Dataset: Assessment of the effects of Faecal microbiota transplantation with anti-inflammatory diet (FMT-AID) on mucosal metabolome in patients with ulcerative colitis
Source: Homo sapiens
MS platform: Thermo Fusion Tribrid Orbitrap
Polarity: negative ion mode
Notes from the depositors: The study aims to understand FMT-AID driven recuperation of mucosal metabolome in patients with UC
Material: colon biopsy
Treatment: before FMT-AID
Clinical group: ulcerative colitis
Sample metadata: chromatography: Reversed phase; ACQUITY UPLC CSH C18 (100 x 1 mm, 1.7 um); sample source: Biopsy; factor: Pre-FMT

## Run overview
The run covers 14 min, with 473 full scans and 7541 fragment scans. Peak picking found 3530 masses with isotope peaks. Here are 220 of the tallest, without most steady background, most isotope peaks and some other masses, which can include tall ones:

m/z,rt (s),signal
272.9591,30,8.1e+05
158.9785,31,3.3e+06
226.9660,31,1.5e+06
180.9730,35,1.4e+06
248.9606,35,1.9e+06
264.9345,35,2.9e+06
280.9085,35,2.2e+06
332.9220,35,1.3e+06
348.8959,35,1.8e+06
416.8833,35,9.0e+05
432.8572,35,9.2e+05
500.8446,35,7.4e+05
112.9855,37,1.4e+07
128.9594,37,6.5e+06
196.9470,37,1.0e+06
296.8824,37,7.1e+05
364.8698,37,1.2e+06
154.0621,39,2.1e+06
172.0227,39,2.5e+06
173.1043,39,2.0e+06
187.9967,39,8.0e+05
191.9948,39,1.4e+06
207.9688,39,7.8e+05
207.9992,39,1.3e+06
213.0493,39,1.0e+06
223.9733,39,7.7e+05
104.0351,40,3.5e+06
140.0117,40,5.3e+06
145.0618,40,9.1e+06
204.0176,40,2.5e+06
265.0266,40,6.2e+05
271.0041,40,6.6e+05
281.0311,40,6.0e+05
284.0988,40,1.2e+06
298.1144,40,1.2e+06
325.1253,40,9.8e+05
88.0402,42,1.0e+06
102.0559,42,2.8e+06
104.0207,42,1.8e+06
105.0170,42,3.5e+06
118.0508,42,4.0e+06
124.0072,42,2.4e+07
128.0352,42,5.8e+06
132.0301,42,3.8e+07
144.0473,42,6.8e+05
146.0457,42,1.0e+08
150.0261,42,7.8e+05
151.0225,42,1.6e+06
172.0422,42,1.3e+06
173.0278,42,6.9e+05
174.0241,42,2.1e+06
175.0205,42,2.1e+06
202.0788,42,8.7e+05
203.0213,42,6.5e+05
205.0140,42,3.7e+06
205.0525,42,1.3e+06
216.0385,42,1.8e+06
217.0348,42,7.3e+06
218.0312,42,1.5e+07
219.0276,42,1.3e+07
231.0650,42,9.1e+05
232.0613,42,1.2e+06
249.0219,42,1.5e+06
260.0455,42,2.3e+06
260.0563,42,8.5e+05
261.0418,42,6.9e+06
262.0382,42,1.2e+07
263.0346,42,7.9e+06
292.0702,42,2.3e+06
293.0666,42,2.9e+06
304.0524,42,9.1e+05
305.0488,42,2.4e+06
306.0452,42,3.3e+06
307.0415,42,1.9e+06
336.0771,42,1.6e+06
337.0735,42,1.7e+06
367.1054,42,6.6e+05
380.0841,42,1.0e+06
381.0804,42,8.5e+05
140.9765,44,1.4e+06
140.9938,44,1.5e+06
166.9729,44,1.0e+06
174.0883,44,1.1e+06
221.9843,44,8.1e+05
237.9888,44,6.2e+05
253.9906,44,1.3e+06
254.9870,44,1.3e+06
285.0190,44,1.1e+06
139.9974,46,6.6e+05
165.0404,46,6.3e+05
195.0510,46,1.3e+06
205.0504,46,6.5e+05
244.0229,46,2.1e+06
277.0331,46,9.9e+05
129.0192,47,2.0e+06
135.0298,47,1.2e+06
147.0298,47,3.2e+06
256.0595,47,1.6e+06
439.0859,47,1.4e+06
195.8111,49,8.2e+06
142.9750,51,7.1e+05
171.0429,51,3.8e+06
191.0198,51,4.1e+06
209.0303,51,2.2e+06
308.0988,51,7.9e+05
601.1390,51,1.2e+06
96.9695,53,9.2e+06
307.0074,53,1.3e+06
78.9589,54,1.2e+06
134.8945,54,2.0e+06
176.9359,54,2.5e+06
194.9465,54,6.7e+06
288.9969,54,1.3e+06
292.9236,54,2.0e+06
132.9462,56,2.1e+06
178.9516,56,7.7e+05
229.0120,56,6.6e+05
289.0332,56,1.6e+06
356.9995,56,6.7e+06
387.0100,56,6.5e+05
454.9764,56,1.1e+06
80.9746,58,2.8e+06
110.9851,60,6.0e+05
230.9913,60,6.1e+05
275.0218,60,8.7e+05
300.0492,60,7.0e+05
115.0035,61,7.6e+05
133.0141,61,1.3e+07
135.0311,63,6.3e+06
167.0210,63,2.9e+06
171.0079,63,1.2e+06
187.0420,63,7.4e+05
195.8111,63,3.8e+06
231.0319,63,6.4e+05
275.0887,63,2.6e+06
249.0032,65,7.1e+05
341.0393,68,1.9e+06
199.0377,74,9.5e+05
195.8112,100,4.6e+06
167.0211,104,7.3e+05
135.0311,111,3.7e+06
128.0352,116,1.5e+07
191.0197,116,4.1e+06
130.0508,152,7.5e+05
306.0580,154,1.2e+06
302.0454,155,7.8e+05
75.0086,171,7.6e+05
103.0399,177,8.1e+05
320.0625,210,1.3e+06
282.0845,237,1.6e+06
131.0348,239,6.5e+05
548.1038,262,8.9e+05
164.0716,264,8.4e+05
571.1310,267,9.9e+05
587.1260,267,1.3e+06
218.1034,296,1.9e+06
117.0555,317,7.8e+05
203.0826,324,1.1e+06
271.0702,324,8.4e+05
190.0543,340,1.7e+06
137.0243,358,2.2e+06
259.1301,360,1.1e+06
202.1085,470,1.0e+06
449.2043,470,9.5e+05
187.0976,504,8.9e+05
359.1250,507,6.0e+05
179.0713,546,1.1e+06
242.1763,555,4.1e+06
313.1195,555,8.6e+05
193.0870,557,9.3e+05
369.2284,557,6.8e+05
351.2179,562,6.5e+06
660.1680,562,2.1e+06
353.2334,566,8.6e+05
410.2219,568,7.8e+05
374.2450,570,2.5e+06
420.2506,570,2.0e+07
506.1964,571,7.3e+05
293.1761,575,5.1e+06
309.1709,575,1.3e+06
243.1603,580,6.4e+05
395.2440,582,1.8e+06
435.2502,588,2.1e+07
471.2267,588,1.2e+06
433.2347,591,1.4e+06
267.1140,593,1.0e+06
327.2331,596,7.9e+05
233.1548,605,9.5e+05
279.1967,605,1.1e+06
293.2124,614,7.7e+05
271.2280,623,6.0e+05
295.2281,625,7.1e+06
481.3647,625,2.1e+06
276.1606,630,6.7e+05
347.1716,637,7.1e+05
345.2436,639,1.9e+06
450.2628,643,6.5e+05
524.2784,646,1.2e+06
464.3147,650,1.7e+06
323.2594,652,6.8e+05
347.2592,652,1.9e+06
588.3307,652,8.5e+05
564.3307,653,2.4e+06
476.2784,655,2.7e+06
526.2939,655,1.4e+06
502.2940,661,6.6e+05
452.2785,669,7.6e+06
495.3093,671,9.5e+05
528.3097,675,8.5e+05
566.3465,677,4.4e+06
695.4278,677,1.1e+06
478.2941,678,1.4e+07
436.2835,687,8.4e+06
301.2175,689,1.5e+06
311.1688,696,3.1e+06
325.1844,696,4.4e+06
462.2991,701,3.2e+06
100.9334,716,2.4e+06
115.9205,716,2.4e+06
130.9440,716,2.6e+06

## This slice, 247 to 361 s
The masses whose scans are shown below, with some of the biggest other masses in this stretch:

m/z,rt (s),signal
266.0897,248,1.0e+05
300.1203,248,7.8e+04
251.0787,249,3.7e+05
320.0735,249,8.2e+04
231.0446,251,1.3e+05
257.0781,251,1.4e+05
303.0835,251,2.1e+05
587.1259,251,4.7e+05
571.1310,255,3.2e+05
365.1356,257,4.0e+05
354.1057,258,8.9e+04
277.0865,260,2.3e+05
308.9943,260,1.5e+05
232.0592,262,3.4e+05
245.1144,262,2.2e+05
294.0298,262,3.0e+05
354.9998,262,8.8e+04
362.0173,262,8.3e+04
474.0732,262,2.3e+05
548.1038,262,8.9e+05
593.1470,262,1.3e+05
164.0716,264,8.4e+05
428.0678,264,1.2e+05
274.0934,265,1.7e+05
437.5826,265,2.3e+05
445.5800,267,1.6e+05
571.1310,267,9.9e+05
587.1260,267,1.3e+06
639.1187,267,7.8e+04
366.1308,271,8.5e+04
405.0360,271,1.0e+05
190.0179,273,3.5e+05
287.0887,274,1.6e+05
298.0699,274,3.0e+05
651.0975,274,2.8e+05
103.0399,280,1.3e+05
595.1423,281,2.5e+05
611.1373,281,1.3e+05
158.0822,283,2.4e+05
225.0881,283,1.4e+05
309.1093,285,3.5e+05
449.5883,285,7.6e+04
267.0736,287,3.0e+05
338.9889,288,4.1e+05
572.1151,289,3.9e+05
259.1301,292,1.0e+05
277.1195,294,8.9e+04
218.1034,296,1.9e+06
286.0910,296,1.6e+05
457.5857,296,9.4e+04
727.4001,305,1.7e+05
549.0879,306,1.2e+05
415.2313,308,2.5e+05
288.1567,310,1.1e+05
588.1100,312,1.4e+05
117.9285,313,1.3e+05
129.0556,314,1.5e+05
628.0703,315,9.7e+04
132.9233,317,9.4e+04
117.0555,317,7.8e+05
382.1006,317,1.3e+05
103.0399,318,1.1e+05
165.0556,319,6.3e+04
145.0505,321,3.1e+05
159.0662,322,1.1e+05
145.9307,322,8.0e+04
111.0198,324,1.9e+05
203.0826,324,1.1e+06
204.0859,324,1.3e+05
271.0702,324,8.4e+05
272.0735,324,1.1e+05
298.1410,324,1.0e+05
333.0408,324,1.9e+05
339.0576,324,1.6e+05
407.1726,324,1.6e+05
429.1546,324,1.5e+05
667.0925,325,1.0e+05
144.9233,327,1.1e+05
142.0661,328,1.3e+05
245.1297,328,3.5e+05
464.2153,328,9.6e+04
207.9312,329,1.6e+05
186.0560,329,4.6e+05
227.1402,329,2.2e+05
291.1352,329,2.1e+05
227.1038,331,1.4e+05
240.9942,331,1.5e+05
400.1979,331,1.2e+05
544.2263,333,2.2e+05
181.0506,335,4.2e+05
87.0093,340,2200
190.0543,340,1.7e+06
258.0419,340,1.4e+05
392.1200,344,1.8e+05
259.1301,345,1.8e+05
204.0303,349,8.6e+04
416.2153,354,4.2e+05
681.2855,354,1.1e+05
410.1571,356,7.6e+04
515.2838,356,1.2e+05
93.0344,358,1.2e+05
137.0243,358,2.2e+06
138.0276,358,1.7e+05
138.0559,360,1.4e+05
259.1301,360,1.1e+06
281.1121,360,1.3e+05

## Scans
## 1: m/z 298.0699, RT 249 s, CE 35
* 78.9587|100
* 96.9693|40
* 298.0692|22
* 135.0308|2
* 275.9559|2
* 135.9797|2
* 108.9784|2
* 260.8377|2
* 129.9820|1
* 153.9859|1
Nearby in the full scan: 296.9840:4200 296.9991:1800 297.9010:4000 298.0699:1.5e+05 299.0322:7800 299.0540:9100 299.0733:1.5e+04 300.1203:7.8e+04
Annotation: The ion is C9H17NO8P-. (p = 1.00).
Peaks: 78.9587 O3P-; 96.9693 H2O4P-; 298.0692 precursor

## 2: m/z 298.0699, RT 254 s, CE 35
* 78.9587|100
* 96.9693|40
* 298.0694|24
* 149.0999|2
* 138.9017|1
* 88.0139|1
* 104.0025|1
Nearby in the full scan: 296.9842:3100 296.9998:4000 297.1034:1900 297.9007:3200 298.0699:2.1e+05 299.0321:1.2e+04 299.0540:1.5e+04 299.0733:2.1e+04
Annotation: The ion is C9H17NO8P-. (p = 1.00).
Peaks: 78.9587 O3P-; 96.9693 H2O4P-; 298.0694 precursor

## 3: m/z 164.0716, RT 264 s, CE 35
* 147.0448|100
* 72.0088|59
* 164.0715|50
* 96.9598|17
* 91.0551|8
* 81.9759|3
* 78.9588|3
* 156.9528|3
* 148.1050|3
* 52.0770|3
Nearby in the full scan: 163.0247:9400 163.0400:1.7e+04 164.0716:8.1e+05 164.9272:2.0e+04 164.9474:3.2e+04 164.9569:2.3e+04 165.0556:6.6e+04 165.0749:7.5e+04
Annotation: The ion is C9H10NO2-. (p = 1.00). Likely class: Carboxylic acids and derivatives.
Peaks: 72.0088 C2H2NO2-; 91.0551 C7H7-; 147.0448 C9H7O2-; 164.0715 precursor

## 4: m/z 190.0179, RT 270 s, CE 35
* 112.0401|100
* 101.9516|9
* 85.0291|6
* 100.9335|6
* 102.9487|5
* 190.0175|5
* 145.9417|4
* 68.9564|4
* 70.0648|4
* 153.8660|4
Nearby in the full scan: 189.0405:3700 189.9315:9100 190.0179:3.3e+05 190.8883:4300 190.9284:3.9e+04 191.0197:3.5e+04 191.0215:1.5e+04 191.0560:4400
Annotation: Ion C6H8NO4S-, likely [M-H]- of C6H9NO4S; structure open. (p = 0.95). Likely class: Carboxylic acids and derivatives.
Peaks: 85.0291 C4H5O2-; 112.0401 C5H6NO2-; 190.0175 precursor
Structure candidates for C6H9NO4S [M-H]-, most likely first: 2-methyl-1,3-thiazolidine-2,4-dicarboxylic acid, CC1(C(=O)O)NC(C(=O)O)CS1 0.14; 2-(2-oxopropanoylamino)-3-sulfanylpropanoic acid, CC(=O)C(=O)NC(CS)C(=O)O (in silico) 0.04; not listed 0.82

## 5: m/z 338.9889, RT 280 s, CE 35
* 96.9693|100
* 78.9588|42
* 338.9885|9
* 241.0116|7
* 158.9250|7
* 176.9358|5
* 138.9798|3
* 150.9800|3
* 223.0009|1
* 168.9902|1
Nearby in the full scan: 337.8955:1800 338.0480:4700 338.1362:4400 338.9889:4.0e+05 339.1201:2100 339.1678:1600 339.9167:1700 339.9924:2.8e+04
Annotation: Ion C6H13O12P2-, likely [M-H]- of C6H14O12P2; structure open. (p = 0.99). Likely class: Organooxygen compounds.
Peaks: 78.9588 O3P-; 96.9693 H2O4P-; 241.0116 C6H10O8P-; 338.9885 precursor

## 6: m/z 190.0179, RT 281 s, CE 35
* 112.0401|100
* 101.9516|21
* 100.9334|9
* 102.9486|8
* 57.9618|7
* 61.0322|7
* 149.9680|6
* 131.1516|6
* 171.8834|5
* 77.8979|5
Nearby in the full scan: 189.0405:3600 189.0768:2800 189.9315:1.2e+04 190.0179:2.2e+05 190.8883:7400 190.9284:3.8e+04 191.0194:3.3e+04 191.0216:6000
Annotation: Ion C6H8NO4S-, likely [M-H]- of C6H9NO4S; structure open. (p = 0.95). Likely class: Carboxylic acids and derivatives.
Peaks: 112.0401 C5H6NO2-
Structure candidates for C6H9NO4S [M-H]-, most likely first: 2-methyl-1,3-thiazolidine-2,4-dicarboxylic acid, CC1(C(=O)O)NC(C(=O)O)CS1 0.14; 2-(2-oxopropanoylamino)-3-sulfanylpropanoic acid, CC(=O)C(=O)NC(CS)C(=O)O (in silico) 0.04; not listed 0.82

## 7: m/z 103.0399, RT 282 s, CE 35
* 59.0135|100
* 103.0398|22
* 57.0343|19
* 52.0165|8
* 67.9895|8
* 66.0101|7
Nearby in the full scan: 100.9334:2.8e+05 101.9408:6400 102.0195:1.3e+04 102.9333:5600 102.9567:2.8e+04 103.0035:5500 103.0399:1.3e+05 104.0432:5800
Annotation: The ion is C4H7O3-. (p = 0.99).
Peaks: 57.0343 C3H5O-; 59.0135 C2H3O2-; 103.0398 precursor

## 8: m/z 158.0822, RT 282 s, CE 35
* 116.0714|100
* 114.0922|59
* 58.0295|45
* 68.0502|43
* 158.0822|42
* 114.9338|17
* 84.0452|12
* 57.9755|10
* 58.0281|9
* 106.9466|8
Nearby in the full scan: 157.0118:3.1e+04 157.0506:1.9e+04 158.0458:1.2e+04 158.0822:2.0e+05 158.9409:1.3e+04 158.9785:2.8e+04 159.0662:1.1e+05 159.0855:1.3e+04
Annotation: The ion is C7H12NO3-. (p = 1.00).
Peaks: 58.0295 C2H4NO-; 68.0502 C4H6N-; 84.0452 C4H6NO-; 114.0922 C6H12NO-; 116.0714 C5H10NO2-; 158.0822 precursor

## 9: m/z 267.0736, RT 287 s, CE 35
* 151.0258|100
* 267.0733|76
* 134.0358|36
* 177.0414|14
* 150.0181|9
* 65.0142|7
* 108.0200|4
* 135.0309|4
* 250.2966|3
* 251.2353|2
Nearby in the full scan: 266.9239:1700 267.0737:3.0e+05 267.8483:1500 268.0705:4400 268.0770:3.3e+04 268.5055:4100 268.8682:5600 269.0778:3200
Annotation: Ion C10H11N4O5-, likely [M-H]- of C10H12N4O5; structure open. (p = 1.00). Likely class: Purine nucleosides.
Peaks: 65.0142 C3HN2-; 108.0200 C4H2N3O-; 134.0358 C6H4N3O-; 151.0258 C5H3N4O2-; 177.0414 C7H5N4O2-; 267.0733 precursor
Structure candidates for C10H12N4O5 [M-H]-, most likely first: O=c1[nH]c2cn(C3CC(O)C(CO)O3)c(=O)nc2[nH]1 0.13; O=c1[nH]c(=O)c2ncn(C3CC(O)C(CO)O3)c2[nH]1 0.09; O=c1ncc2[nH]c(=O)n(C3CC(O)C(CO)O3)c2[nH]1 0.08; O=c1[nH]c(=O)n(C2CC(O)C(CO)O2)c2nc[nH]c12 0.08; O=c1[nH]c2ncn(C3CC(O)C(CO)O3)c(=O)c2[nH]1 0.08; not listed 0.54

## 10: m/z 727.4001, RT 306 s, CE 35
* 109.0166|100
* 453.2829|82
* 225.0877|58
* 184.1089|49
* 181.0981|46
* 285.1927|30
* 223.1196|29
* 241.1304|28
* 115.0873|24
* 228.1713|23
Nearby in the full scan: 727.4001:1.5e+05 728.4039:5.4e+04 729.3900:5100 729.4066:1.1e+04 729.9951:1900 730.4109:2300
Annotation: Ion C32H55N8O11-, likely [M-H]- of C32H56N8O11; structure open. (p = 0.96). Likely class: Polypeptides.
Peaks: 109.0166 C5H3NO2-•; 115.0873 C5H11N2O-; 181.0981 C9H13N2O2-; 184.1089 C8H14N3O2-; 223.1196 C10H15N4O2-; 225.0877 C10H13N2O4-; 228.1713 C11H22N3O2-; 241.1304 C10H17N4O3-; 285.1927 C13H25N4O3-; 453.2829 C21H37N6O5-
Structure candidates for C32H56N8O11 [M-H]-, most likely first: CC(C)CC(NC(=O)C(N)C(C)C)C(=O)NC(CO)C(=O)N1CCCC1C(=O)NC(C)C(=O)NC(CC(=O)O)C(=O)NC(CCCCN)C(=O)O 0.11; not listed 0.89

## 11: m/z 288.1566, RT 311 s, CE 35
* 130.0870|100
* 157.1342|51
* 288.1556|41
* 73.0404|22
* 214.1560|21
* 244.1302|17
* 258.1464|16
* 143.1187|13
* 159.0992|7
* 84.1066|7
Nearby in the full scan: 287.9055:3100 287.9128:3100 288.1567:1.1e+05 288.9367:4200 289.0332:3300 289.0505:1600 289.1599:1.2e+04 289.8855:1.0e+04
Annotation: Ion C12H22N3O5-, likely [M-H]- of C12H23N3O5; structure open. (p = 0.99).
Peaks: 73.0404 C2H5N2O-; 130.0870 C6H12NO2-; 143.1187 C7H15N2O-; 157.1342 C8H17N2O-; 214.1560 C10H20N3O2-; 244.1302 C10H18N3O4-; 288.1556 precursor
Structure candidates for C12H23N3O5 [M-H]-, most likely first: Ser-Ala-Ile, CCC(C)C(NC(=O)C(C)NC(=O)C(N)CO)C(=O)O 0.13; Ser-Ala-Leu, CC(C)CC(NC(=O)C(C)NC(=O)C(N)CO)C(=O)O 0.10; not listed 0.77

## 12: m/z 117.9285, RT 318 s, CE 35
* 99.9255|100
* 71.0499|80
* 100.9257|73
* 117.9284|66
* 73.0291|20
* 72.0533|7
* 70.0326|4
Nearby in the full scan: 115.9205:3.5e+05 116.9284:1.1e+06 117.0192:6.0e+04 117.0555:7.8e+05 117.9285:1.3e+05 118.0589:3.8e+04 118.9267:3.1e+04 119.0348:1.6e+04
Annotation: Likely inorganic or metal-containing ion. This scan alone may not settle the call. (p = 0.78)

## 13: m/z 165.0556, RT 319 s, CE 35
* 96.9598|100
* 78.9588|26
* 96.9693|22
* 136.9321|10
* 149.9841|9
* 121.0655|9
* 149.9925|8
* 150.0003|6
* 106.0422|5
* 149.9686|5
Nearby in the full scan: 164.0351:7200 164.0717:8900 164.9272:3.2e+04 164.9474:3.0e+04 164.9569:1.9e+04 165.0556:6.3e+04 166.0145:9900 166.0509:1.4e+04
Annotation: The ion is C9H9O3-. Some main peaks are unassigned, so the spectrum may be mixed. The spectrum may be mixed.

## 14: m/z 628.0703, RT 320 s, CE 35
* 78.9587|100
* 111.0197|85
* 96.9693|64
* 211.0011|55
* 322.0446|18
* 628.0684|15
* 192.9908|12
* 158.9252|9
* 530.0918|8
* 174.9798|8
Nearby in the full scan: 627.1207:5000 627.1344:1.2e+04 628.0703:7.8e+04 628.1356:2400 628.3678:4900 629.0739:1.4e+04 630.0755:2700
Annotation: Ion C18H24N5O16P2-, likely [M-H]- of C18H25N5O16P2; structure open. (p = 0.98). Likely class: Pyrimidine nucleotides.
Peaks: 78.9587 O3P-; 96.9693 H2O4P-; 111.0197 C4H3N2O2-; 174.9798 C5H4O5P-; 211.0011 C5H8O7P-; 530.0918 C18H21N5O12P-; 628.0684 precursor
Structure candidates for C18H25N5O16P2 [M-H]-, most likely first: Nc1ccn(C2OC(COP(=O)(O)O)C(OP(=O)(O)OCC3OC(n4ccc(=O)[nH]c4=O)C(O)C3O)C2O)c(=O)n1 0.27; Nc1ccn(C2OC(COP(=O)(O)OC3C(COP(=O)(O)O)OC(n4ccc(=O)[nH]c4=O)C3O)C(O)C2O)c(=O)n1 0.19; not listed 0.54

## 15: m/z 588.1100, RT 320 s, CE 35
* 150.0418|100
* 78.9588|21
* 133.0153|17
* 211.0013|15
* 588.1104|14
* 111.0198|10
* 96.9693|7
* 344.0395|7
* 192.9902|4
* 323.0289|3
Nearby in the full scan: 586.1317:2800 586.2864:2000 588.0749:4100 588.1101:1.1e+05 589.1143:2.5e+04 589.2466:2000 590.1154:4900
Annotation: Ion C19H23N7O13P-, likely [M-H]- of C19H24N7O13P; structure open. (p = 0.79). Likely class: Purine nucleotides.
Peaks: 78.9588 O3P-; 96.9693 H2O4P-; 111.0198 C4H3N2O2-; 150.0418 C5H4N5O-; 192.9902 C5H6O6P-; 588.1104 precursor

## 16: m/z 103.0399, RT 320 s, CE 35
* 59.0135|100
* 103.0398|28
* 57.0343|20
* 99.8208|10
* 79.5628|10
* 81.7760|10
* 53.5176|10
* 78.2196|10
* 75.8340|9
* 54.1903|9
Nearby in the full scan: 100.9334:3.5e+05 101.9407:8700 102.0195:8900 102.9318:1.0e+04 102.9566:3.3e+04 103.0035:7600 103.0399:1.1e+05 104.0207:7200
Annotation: The ion is C4H7O3-. (p = 1.00).
Peaks: 57.0343 C3H5O-; 59.0135 C2H3O2-; 103.0398 precursor

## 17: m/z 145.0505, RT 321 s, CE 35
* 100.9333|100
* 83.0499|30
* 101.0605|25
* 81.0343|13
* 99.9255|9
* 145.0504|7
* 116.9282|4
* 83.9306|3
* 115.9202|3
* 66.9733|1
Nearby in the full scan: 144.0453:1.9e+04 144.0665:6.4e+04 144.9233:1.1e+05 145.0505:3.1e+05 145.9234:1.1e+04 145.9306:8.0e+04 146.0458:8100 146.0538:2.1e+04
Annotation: The ion is C6H9O4-. Some main peaks are unassigned, so the spectrum may be mixed.

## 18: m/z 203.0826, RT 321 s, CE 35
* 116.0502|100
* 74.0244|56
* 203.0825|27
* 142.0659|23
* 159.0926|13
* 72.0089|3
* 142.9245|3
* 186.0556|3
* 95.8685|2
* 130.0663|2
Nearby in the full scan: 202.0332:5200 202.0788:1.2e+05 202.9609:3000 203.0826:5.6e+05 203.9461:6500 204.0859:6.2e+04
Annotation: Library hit: Tryptophan; C11H12N2O2; [M-H]-; NC(Cc1c[nH]c2ccccc12)C(=O)O. Compound class: Organoheterocyclic compounds > Indoles and derivatives.
Peaks: 72.0089 C2H2NO2-; 74.0244 C2H4NO2- glycinate; 116.0502 C8H6N- from *c1c[nH]c2ccccc12; 142.0659 C10H8N-; 159.0926 C10H11N2-; 203.0825 precursor

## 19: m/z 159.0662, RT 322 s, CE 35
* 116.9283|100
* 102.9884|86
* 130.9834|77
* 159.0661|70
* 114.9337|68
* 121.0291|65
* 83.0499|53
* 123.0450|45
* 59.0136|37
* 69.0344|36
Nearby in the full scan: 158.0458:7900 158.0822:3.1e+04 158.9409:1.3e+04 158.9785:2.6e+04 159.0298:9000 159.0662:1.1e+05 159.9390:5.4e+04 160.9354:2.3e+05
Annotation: Ion formula probably C7H11O4-. This scan alone may not settle the call. Some main peaks are unassigned, so the spectrum may be mixed.

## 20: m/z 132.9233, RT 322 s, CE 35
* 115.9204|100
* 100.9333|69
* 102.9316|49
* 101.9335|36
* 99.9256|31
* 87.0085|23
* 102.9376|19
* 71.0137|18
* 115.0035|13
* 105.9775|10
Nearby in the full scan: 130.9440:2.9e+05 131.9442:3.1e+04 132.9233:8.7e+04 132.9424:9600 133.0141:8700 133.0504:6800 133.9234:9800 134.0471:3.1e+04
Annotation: Likely inorganic or metal-containing ion. (p = 0.80)

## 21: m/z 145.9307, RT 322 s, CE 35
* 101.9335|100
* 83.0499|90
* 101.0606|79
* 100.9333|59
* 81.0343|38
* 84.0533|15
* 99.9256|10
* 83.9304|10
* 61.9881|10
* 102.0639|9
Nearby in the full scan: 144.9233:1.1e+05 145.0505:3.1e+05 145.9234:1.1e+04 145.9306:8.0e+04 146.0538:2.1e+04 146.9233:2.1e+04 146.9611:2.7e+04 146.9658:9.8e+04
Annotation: Likely inorganic or metal-containing ion. This scan alone may not settle the call. (p = 0.78)

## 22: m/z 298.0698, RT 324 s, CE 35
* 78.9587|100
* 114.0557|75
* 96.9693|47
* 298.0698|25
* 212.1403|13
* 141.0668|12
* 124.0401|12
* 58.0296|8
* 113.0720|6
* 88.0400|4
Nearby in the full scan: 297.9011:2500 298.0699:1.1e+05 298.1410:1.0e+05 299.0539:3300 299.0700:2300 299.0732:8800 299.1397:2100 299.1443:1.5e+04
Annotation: Tentatively O=C(O)C1CCCN1CC(O)C(O)COP(=O)(O)O (C9H18NO8P, [M-H]-). (p = 0.57).
Peaks: 58.0296 C2H4NO-; 78.9587 O3P-; 96.9693 H2O4P-; 114.0557 C5H8NO2-; 124.0401 C6H6NO2-; 298.0698 precursor
Structure candidates for C9H18NO8P [M-H]-, most likely first: O=C(O)C1CCCN1CC(O)C(O)COP(=O)(O)O 0.57; Phosphopantothenic acid, CC(C)(COP(=O)(O)O)C(O)C(=O)NCCC(=O)O 0.03; not listed 0.40

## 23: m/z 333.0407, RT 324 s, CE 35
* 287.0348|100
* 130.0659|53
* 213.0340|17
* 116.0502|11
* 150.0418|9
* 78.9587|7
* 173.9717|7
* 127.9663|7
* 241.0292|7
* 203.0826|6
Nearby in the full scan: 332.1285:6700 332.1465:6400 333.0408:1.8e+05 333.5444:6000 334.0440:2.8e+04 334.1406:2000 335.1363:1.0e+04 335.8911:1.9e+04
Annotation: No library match. Formula: undetermined. Precursor loses CH2O2 to 287.0348.

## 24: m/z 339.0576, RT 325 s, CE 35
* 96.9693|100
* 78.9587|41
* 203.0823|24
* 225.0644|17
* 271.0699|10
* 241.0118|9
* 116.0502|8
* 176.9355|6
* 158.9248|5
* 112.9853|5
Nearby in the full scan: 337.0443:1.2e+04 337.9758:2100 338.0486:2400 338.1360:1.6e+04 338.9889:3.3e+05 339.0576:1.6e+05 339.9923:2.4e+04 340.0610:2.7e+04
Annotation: Likely inorganic or metal-containing ion. This scan alone may not settle the call. (p = 0.78) The spectrum may be mixed.

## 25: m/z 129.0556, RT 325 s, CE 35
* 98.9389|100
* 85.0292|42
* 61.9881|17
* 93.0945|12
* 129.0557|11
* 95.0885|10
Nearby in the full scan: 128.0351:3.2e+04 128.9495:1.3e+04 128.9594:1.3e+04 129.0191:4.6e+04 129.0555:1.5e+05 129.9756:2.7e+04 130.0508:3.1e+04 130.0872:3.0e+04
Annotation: Ion formula probably C6H9O3-. Some main peaks are unassigned, so the spectrum may be mixed.

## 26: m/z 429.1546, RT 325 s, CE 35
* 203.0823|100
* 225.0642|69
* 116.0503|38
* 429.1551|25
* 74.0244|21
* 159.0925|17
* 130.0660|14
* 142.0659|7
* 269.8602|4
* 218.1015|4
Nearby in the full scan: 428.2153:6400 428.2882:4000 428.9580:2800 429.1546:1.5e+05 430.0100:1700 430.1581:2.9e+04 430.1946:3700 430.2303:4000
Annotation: Comes out with scan 18, and together they fit one molecule, C11H12N2O2, as [M-H]- there and [2M+Na-2H]- here. So this ion is probably C22H22N4NaO4-.
Peaks: 74.0244 C2H4NO2-; 116.0503 C8H6N-; 130.0660 C9H8N-; 142.0659 C10H8N-; 159.0925 C10H11N2-; 203.0823 C11H11N2O2-; 225.0642 C11H10N2NaO2-; 429.1551 precursor

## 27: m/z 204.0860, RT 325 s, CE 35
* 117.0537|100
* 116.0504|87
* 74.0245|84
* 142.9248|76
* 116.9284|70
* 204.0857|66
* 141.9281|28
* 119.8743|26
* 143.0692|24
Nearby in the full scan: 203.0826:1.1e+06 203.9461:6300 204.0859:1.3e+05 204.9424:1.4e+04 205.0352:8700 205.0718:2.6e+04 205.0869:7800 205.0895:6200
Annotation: The ion is C11H11N2O2-. The selected precursor is its M+1 isotope peak.

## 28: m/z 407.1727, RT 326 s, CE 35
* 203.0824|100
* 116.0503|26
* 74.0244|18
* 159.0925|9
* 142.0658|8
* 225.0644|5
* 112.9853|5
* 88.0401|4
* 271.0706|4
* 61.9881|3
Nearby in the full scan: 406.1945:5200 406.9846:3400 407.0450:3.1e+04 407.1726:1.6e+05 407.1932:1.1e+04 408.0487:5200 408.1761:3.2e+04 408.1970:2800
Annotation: Elutes with scan 18, and together they fit one molecule, C11H12N2O2, as [M-H]- there and [2M-H]- here. The ion is then C22H23N4O4-.
Peaks: 74.0244 C2H4NO2-; 88.0401 C3H6NO2-; 116.0503 C8H6N-; 142.0658 C10H8N-; 159.0925 C10H11N2-; 203.0824 C11H11N2O2-

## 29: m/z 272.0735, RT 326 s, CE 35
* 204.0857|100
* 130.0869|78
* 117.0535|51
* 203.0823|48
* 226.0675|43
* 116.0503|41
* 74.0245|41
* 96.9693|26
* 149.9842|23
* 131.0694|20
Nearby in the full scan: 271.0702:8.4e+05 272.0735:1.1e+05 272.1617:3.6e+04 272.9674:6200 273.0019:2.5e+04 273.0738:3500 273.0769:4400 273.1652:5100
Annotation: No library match. Formula: undetermined. Precursor loses CH2O2 to 226.0675.

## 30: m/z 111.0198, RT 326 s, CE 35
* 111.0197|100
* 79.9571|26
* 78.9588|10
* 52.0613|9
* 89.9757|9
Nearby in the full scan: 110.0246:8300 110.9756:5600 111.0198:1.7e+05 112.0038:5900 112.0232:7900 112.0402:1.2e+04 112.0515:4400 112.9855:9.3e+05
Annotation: Likely inorganic or metal-containing ion. (p = 0.65)

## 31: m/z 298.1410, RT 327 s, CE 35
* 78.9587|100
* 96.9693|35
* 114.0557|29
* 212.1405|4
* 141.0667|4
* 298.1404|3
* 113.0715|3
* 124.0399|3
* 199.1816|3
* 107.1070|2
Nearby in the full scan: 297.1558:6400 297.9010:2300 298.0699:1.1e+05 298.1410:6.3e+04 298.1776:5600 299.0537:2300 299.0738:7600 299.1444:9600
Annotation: Ion formula probably C13H20N3O5-. This ion alone may not settle the call. Some main peaks are unassigned, so the spectrum may be mixed. The spectrum may be mixed.

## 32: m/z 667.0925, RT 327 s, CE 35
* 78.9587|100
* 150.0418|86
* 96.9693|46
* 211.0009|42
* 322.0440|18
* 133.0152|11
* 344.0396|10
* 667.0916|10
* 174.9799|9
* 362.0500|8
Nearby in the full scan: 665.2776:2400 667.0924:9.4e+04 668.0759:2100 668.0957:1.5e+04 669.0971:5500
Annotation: [M-H]- of C19H26N8O15P2; a weak lead is Nc1ccn(C2OC(COP(=O)(O)O)C(OP(=O)(O)OCC3OC(n4cnc5c(=O)[nH]c(N)nc54)C(O)C3O)C2O)c(=O)n1 or something close to it. (p = 0.53). Likely class: Pyrimidine nucleotides.
Peaks: 78.9587 O3P-; 96.9693 H2O4P-; 150.0418 C5H4N5O-; 174.9799 C5H4O5P-; 211.0009 C5H8O7P-; 322.0440 C9H13N3O8P-; 667.0916 precursor
Structure candidates for C19H26N8O15P2 [M-H]-, most likely first: Nc1ccn(C2OC(COP(=O)(O)O)C(OP(=O)(O)OCC3OC(n4cnc5c(=O)[nH]c(N)nc54)C(O)C3O)C2O)c(=O)n1 0.22; Nc1ccn(C2OC(COP(=O)(O)OC3C(COP(=O)(O)O)OC(n4cnc5c(O)nc(N)nc54)C3O)C(O)C2O)c(=O)n1 0.09; Nc1ccn(C2OC(CO)C(OP(=O)(O)OCC3OC(n4cnc5c(=O)[nH]c(N)nc54)C(O)C3OP(=O)(O)O)C2O)c(=O)n1 0.07; Nc1ccn(C2OC(COP(=O)(O)OC3C(CO)OC(n4cnc5c(=O)[nH]c(N)nc54)C3O)C(OP(=O)(O)O)C2O)c(=O)n1 (in silico) 0.03; not listed 0.59

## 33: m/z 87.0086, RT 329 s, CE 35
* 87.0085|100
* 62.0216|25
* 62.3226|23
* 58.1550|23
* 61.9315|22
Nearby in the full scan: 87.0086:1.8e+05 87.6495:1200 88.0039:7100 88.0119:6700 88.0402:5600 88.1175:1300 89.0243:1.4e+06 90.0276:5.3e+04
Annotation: The ion is C3H3O3-. Possibly formed in the source.

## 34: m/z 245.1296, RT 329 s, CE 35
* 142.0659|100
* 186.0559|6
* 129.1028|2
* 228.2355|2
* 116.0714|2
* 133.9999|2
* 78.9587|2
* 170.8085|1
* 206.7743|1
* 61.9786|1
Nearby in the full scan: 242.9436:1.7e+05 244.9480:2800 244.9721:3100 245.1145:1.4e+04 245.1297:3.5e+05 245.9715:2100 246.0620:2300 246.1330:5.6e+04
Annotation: [M-H]- of C14H18N2O2, probably Hypaphorine, C[N+](C)(C)C(Cc1c[nH]c2ccccc12)C(=O)O. (p = 0.79).
Peaks: 142.0659 C10H8N-; 186.0559 C11H8NO2- from *C(Cc1c[nH]c2ccccc12)C(=O)O
Structure candidates, most likely first: Hypaphorine, C[N+](C)(C)C(Cc1c[nH]c2ccccc12)C(=O)O as [M-H]- 0.79; 3-(1H-indol-3-yl)-2-(propylamino)propanoic acid, CCCNC(Cc1c[nH]c2ccccc12)C(=O)O as [M-H]- 0.09; not listed 0.12

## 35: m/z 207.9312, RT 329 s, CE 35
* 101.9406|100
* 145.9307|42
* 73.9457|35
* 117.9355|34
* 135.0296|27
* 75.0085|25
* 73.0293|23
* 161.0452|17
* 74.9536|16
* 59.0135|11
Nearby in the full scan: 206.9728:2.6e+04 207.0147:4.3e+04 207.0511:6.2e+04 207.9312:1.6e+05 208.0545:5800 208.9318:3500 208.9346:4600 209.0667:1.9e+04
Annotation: Likely inorganic or metal-containing ion. (p = 0.80)

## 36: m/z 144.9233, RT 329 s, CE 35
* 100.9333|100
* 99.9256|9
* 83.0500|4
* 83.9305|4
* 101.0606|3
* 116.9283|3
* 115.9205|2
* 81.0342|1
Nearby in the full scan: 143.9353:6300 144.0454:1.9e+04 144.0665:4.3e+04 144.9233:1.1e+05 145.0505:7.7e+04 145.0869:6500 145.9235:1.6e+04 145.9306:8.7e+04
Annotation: Likely inorganic or metal-containing ion. (p = 0.80)

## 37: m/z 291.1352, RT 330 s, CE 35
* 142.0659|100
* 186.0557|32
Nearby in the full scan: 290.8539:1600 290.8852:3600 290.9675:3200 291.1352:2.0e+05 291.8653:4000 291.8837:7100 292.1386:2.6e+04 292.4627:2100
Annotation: Comes out with scan 34, and the two masses fit one molecule, C14H18N2O2, as [M-H]- there and [M+HCOO]- here. So this ion is probably C15H19N2O4-.
Peaks: 142.0659 C10H8N-; 186.0557 C11H8NO2-

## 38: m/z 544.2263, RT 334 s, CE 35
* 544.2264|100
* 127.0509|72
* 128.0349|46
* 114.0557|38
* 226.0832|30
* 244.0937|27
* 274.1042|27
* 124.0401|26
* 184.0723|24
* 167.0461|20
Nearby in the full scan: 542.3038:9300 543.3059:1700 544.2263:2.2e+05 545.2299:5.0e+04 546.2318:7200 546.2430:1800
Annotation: The ion is C22H34N5O11-. (p = 0.99). Likely class: Polypeptides.
Peaks: 114.0557 C5H8NO2-; 124.0401 C6H6NO2-; 127.0509 C5H7N2O2-; 128.0349 C5H6NO3-; 167.0461 C7H7N2O3-; 184.0723 C7H10N3O3-; 226.0832 C9H12N3O4-; 244.0937 C9H14N3O5-; 274.1042 C10H16N3O6-; 544.2264 precursor

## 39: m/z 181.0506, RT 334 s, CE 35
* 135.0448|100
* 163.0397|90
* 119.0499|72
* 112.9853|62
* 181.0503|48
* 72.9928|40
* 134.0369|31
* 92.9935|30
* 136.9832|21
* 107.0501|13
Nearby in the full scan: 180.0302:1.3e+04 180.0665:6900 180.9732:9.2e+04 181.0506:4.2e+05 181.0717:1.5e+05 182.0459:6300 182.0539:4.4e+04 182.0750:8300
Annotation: The ion is C9H9O4-. (p = 1.00). Likely class: Phenylpropanoic acids.
Peaks: 72.9928 C2HO3-; 107.0501 C7H7O-; 119.0499 C8H7O-; 134.0369 C8H6O2-•; 135.0448 C8H7O2-; 163.0397 C9H7O3-; 181.0503 precursor

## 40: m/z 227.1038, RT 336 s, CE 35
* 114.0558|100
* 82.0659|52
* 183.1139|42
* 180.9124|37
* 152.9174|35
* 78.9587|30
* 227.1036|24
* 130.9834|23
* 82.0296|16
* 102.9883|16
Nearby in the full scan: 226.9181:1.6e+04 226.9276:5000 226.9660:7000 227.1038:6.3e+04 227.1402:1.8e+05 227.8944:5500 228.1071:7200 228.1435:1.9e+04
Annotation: Ion C10H15N2O4-, likely [M-H]- of C10H16N2O4; structure open. (p = 0.96). Likely class: Carboxylic acids and derivatives.
Peaks: 82.0296 C4H4NO-; 82.0659 C5H8N-; 114.0558 C5H8NO2-; 183.1139 C9H15N2O2-; 227.1036 precursor
Structure candidates for C10H16N2O4 [M-H]-, most likely first: Hydroxyprolyl-Proline, O=C(O)C1CCCN1C(=O)C1CC(O)CN1 0.12; not listed 0.88

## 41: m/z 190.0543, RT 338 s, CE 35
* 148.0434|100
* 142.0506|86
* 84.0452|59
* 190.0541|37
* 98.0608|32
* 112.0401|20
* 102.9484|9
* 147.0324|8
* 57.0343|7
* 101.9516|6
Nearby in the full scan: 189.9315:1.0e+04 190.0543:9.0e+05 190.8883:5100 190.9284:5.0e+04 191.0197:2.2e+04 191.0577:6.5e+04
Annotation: [M-H]-, C7H13NO3S, CSCCC(N=C(C)O)C(=O)O, N-acetyl-dl-methionine [level 2]. Compound class: Carboxylic acids and derivatives.
Peaks: 57.0343 C3H5O-; 84.0452 C4H6NO-; 98.0608 C5H8NO-; 112.0401 C5H6NO2-; 142.0506 C6H8NO3-; 148.0434 C5H10NO2S-; 190.0541 precursor

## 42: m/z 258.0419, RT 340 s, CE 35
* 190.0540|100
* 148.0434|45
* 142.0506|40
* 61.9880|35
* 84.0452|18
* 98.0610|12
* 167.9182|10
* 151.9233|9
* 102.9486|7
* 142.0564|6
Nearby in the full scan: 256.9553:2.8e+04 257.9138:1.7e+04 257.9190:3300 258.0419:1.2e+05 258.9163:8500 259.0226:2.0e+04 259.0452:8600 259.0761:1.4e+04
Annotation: Comes out with scan 41, and the two masses fit one molecule, C7H13NO3S, as [M-H]- there and [M-H+HCOONa]- here. So this ion is probably C8H13NNaO5S-.
Peaks: 84.0452 C4H6NO-; 98.0610 C5H8NO-; 142.0506 C6H8NO3-; 148.0434 C5H10NO2S-; 190.0540 C7H12NO3S-

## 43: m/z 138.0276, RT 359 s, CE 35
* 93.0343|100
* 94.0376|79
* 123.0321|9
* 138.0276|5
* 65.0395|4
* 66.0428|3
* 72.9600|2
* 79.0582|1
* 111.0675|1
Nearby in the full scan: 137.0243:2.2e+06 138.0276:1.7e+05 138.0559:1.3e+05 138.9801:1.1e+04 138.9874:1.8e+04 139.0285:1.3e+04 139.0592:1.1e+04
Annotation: Ion C7H5O3-, likely [M-H]- of C7H6O3; structure open. The selected precursor is its M+1 isotope peak. (p = 0.90)

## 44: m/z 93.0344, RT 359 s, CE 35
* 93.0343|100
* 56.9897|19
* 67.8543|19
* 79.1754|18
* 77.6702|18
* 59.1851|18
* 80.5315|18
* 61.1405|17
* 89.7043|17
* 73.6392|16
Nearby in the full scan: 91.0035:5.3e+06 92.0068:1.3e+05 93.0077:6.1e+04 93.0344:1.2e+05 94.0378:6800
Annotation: Ion formula probably C6H5O-. Possibly formed in the source. Some main peaks are unassigned, so the spectrum may be mixed.

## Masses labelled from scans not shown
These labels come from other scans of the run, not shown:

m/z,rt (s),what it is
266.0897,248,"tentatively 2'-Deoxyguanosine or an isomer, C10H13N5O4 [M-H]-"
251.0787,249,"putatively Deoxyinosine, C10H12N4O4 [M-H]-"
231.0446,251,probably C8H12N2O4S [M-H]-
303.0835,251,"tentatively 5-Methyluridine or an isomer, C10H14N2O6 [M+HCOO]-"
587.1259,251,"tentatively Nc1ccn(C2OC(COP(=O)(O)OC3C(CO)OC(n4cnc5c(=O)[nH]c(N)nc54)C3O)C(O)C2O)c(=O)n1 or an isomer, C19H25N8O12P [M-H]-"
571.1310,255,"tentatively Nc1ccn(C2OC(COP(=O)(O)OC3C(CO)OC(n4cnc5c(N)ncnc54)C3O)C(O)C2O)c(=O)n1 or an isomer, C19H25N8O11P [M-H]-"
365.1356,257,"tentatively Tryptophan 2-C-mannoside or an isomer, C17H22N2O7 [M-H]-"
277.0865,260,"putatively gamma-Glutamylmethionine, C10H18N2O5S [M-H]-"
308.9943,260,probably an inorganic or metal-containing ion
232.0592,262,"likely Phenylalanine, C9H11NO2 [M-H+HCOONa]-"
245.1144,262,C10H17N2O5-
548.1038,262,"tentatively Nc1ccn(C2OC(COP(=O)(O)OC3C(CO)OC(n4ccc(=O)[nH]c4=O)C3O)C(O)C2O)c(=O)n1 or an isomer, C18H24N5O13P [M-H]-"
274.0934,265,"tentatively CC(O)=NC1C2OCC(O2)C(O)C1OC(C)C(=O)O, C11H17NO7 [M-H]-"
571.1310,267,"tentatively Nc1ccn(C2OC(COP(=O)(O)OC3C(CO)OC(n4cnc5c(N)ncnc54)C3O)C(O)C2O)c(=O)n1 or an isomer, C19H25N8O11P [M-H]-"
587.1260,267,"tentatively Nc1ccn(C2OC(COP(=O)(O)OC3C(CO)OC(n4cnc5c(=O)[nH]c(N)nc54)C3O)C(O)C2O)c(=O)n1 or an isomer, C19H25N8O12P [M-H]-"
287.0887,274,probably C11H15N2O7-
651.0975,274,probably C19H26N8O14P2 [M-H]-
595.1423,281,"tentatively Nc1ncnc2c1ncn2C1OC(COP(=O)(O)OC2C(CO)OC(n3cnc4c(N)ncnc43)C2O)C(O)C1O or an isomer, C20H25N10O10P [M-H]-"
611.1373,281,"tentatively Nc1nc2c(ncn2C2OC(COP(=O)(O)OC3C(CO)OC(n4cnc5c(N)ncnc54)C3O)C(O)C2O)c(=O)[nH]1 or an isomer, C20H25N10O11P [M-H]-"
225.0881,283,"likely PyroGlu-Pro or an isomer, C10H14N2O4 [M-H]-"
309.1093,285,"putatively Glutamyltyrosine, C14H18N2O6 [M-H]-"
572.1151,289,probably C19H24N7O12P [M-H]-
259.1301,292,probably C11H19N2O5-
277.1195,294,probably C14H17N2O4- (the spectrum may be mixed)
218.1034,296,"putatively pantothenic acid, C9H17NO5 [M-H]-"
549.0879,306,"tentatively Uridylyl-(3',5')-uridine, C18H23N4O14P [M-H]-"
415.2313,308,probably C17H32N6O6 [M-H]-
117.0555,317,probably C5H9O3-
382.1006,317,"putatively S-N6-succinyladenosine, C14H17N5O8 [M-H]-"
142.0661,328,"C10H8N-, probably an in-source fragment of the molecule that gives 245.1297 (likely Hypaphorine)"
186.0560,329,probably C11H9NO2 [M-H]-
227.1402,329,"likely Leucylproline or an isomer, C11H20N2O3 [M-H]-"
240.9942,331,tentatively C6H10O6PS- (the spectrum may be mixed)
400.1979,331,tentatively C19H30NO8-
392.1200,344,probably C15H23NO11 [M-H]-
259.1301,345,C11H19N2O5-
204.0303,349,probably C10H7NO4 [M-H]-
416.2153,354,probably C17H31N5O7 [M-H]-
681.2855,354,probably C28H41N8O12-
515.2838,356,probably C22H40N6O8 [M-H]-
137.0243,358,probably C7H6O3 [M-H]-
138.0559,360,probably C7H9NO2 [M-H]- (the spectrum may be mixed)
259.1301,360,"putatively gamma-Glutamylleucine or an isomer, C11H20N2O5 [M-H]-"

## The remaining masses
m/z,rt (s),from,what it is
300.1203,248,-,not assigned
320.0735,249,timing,probably [M+NO3]- of the molecule that gives 303.0835 (tentatively 5-Methyluridine or an isomer)
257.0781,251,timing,probably [M-H]- of the molecule that gives 303.0835 (tentatively 5-Methyluridine or an isomer)
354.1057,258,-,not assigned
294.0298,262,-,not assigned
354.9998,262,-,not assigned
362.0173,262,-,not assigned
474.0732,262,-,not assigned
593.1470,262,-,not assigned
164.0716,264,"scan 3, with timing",probably [M-H]- of the molecule that gives 232.0592 (likely Phenylalanine)
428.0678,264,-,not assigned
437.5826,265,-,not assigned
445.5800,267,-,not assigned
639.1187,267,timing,probably [M-H+HCOONa]- of the molecule that gives 571.1310 (C19H25N8O11P)
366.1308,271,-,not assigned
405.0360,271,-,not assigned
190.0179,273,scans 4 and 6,probably C6H9NO4S [M-H]-
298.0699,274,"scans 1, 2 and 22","tentatively O=C(O)C1CCCN1CC(O)C(O)COP(=O)(O)O, C9H18NO8P [M-H]-"
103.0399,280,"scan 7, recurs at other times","C4H7O3- (perhaps background, or a peak's tail)"
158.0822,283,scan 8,C7H12NO3-
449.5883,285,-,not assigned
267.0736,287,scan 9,probably C10H12N4O5 [M-H]-
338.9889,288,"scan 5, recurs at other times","probably C6H14O12P2 [M-H]- (perhaps background, or a peak's tail)"
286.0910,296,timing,probably [M-H+HCOONa]- of the molecule that gives 218.1034 (putatively pantothenic acid)
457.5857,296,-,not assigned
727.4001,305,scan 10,probably C32H56N8O11 [M-H]-
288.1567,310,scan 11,probably C12H23N3O5 [M-H]-
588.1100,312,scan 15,probably C19H24N7O13P [M-H]-
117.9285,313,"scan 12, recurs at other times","probably an inorganic or metal-containing ion (perhaps background, or a peak's tail)"
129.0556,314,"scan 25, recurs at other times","tentatively C6H9O3- (the spectrum may be mixed) (perhaps background, or a peak's tail)"
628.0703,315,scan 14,probably C18H25N5O16P2 [M-H]-
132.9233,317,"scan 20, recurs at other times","probably an inorganic or metal-containing ion (perhaps background, or a peak's tail)"
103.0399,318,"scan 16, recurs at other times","C4H7O3- (perhaps background, or a peak's tail)"
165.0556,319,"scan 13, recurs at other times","probably C9H9O3- (the spectrum may be mixed) (perhaps background, or a peak's tail)"
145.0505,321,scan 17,probably C6H9O4- (the spectrum may be mixed)
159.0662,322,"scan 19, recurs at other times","tentatively C7H11O4- (the spectrum may be mixed) (perhaps background, or a peak's tail)"
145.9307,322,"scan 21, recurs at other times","probably an inorganic or metal-containing ion (perhaps background, or a peak's tail)"
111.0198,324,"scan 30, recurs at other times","probably an inorganic or metal-containing ion (perhaps background, or a peak's tail)"
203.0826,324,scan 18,"putatively Tryptophan, C11H12N2O2 [M-H]-"
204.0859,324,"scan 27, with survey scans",probably an isotope peak of 203.0826
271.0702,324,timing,probably [M-H+HCOONa]- of the molecule that gives 203.0826 (putatively Tryptophan)
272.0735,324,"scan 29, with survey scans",probably an isotope peak of 271.0702
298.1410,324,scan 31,tentatively C13H20N3O5- (the spectrum may be mixed)
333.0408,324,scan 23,not assigned
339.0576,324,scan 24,probably an inorganic or metal-containing ion
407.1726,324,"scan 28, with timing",probably [2M-H]- of the molecule that gives 203.0826 (putatively Tryptophan)
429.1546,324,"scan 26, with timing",probably [2M+Na-2H]- of the molecule that gives 203.0826 (putatively Tryptophan)
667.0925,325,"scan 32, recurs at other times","tentatively Nc1ccn(C2OC(COP(=O)(O)O)C(OP(=O)(O)OCC3OC(n4cnc5c(=O)[nH]c(N)nc54)C(O)C3O)C2O)c(=O)n1 or an isomer, C19H26N8O15P2 [M-H]- (perhaps background, or a peak's tail)"
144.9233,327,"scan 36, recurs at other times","probably an inorganic or metal-containing ion (perhaps background, or a peak's tail)"
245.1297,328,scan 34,"likely Hypaphorine, C14H18N2O2 [M-H]-"
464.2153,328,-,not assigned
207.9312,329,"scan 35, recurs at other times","probably an inorganic or metal-containing ion (perhaps background, or a peak's tail)"
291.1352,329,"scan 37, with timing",probably [M+HCOO]- of the molecule that gives 245.1297 (likely Hypaphorine)
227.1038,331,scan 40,probably C10H16N2O4 [M-H]-
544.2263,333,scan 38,C22H34N5O11-
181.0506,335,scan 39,C9H9O4-
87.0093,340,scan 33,probably C3H3O3-
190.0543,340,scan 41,"putatively N-acetyl-dl-methionine, C7H13NO3S [M-H]-"
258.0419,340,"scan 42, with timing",probably [M-H+HCOONa]- of the molecule that gives 190.0543 (putatively N-acetyl-dl-methionine)
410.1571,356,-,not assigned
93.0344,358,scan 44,tentatively C6H5O- (the spectrum may be mixed)
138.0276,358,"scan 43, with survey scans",probably an isotope peak of 137.0243
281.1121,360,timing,probably [M+Na-2H]- of the molecule that gives 259.1301 (putatively gamma-Glutamylleucine or an isomer)

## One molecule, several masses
- At 251 s, 3 masses probably come from one molecule, tentatively 5-Methyluridine or an isomer (C10H14N2O6): 303.0835 [M+HCOO]-, 257.0781 [M-H]- and 320.0735 [M+NO3]-.
- At 262 s, 2 masses probably come from one molecule, likely Phenylalanine (C9H11NO2): 232.0592 [M-H+HCOONa]- and 164.0716 [M-H]-.
- At 267 s, 2 masses probably come from one molecule, tentatively Nc1ccn(C2OC(COP(=O)(O)OC3C(CO)OC(n4cnc5c(N)ncnc54)C3O)C(O)C2O)c(=O)n1 or an isomer (C19H25N8O11P): 571.1310 [M-H]- and 639.1187 [M-H+HCOONa]-.
- At 296 s, 2 masses probably come from one molecule, putatively pantothenic acid (C9H17NO5): 218.1034 [M-H]- and 286.0910 [M-H+HCOONa]-.
- At 324 s, 4 masses probably come from one molecule, putatively Tryptophan (C11H12N2O2): 203.0826 [M-H]-, 271.0702 [M-H+HCOONa]-, 407.1726 [2M-H]- and 429.1546 [2M+Na-2H]-.
- At 328 s, 3 masses probably come from one molecule, likely Hypaphorine (C14H18N2O2): 245.1297 [M-H]-, 291.1352 [M+HCOO]- and 142.0661 fragment.
- At 340 s, 2 masses probably come from one molecule, putatively N-acetyl-dl-methionine (C7H13NO3S): 190.0543 [M-H]- and 258.0419 [M-H+HCOONa]-.
- At 360 s, 2 masses probably come from one molecule, putatively gamma-Glutamylleucine or an isomer (C11H20N2O5): 259.1301 [M-H]- and 281.1121 [M+Na-2H]-.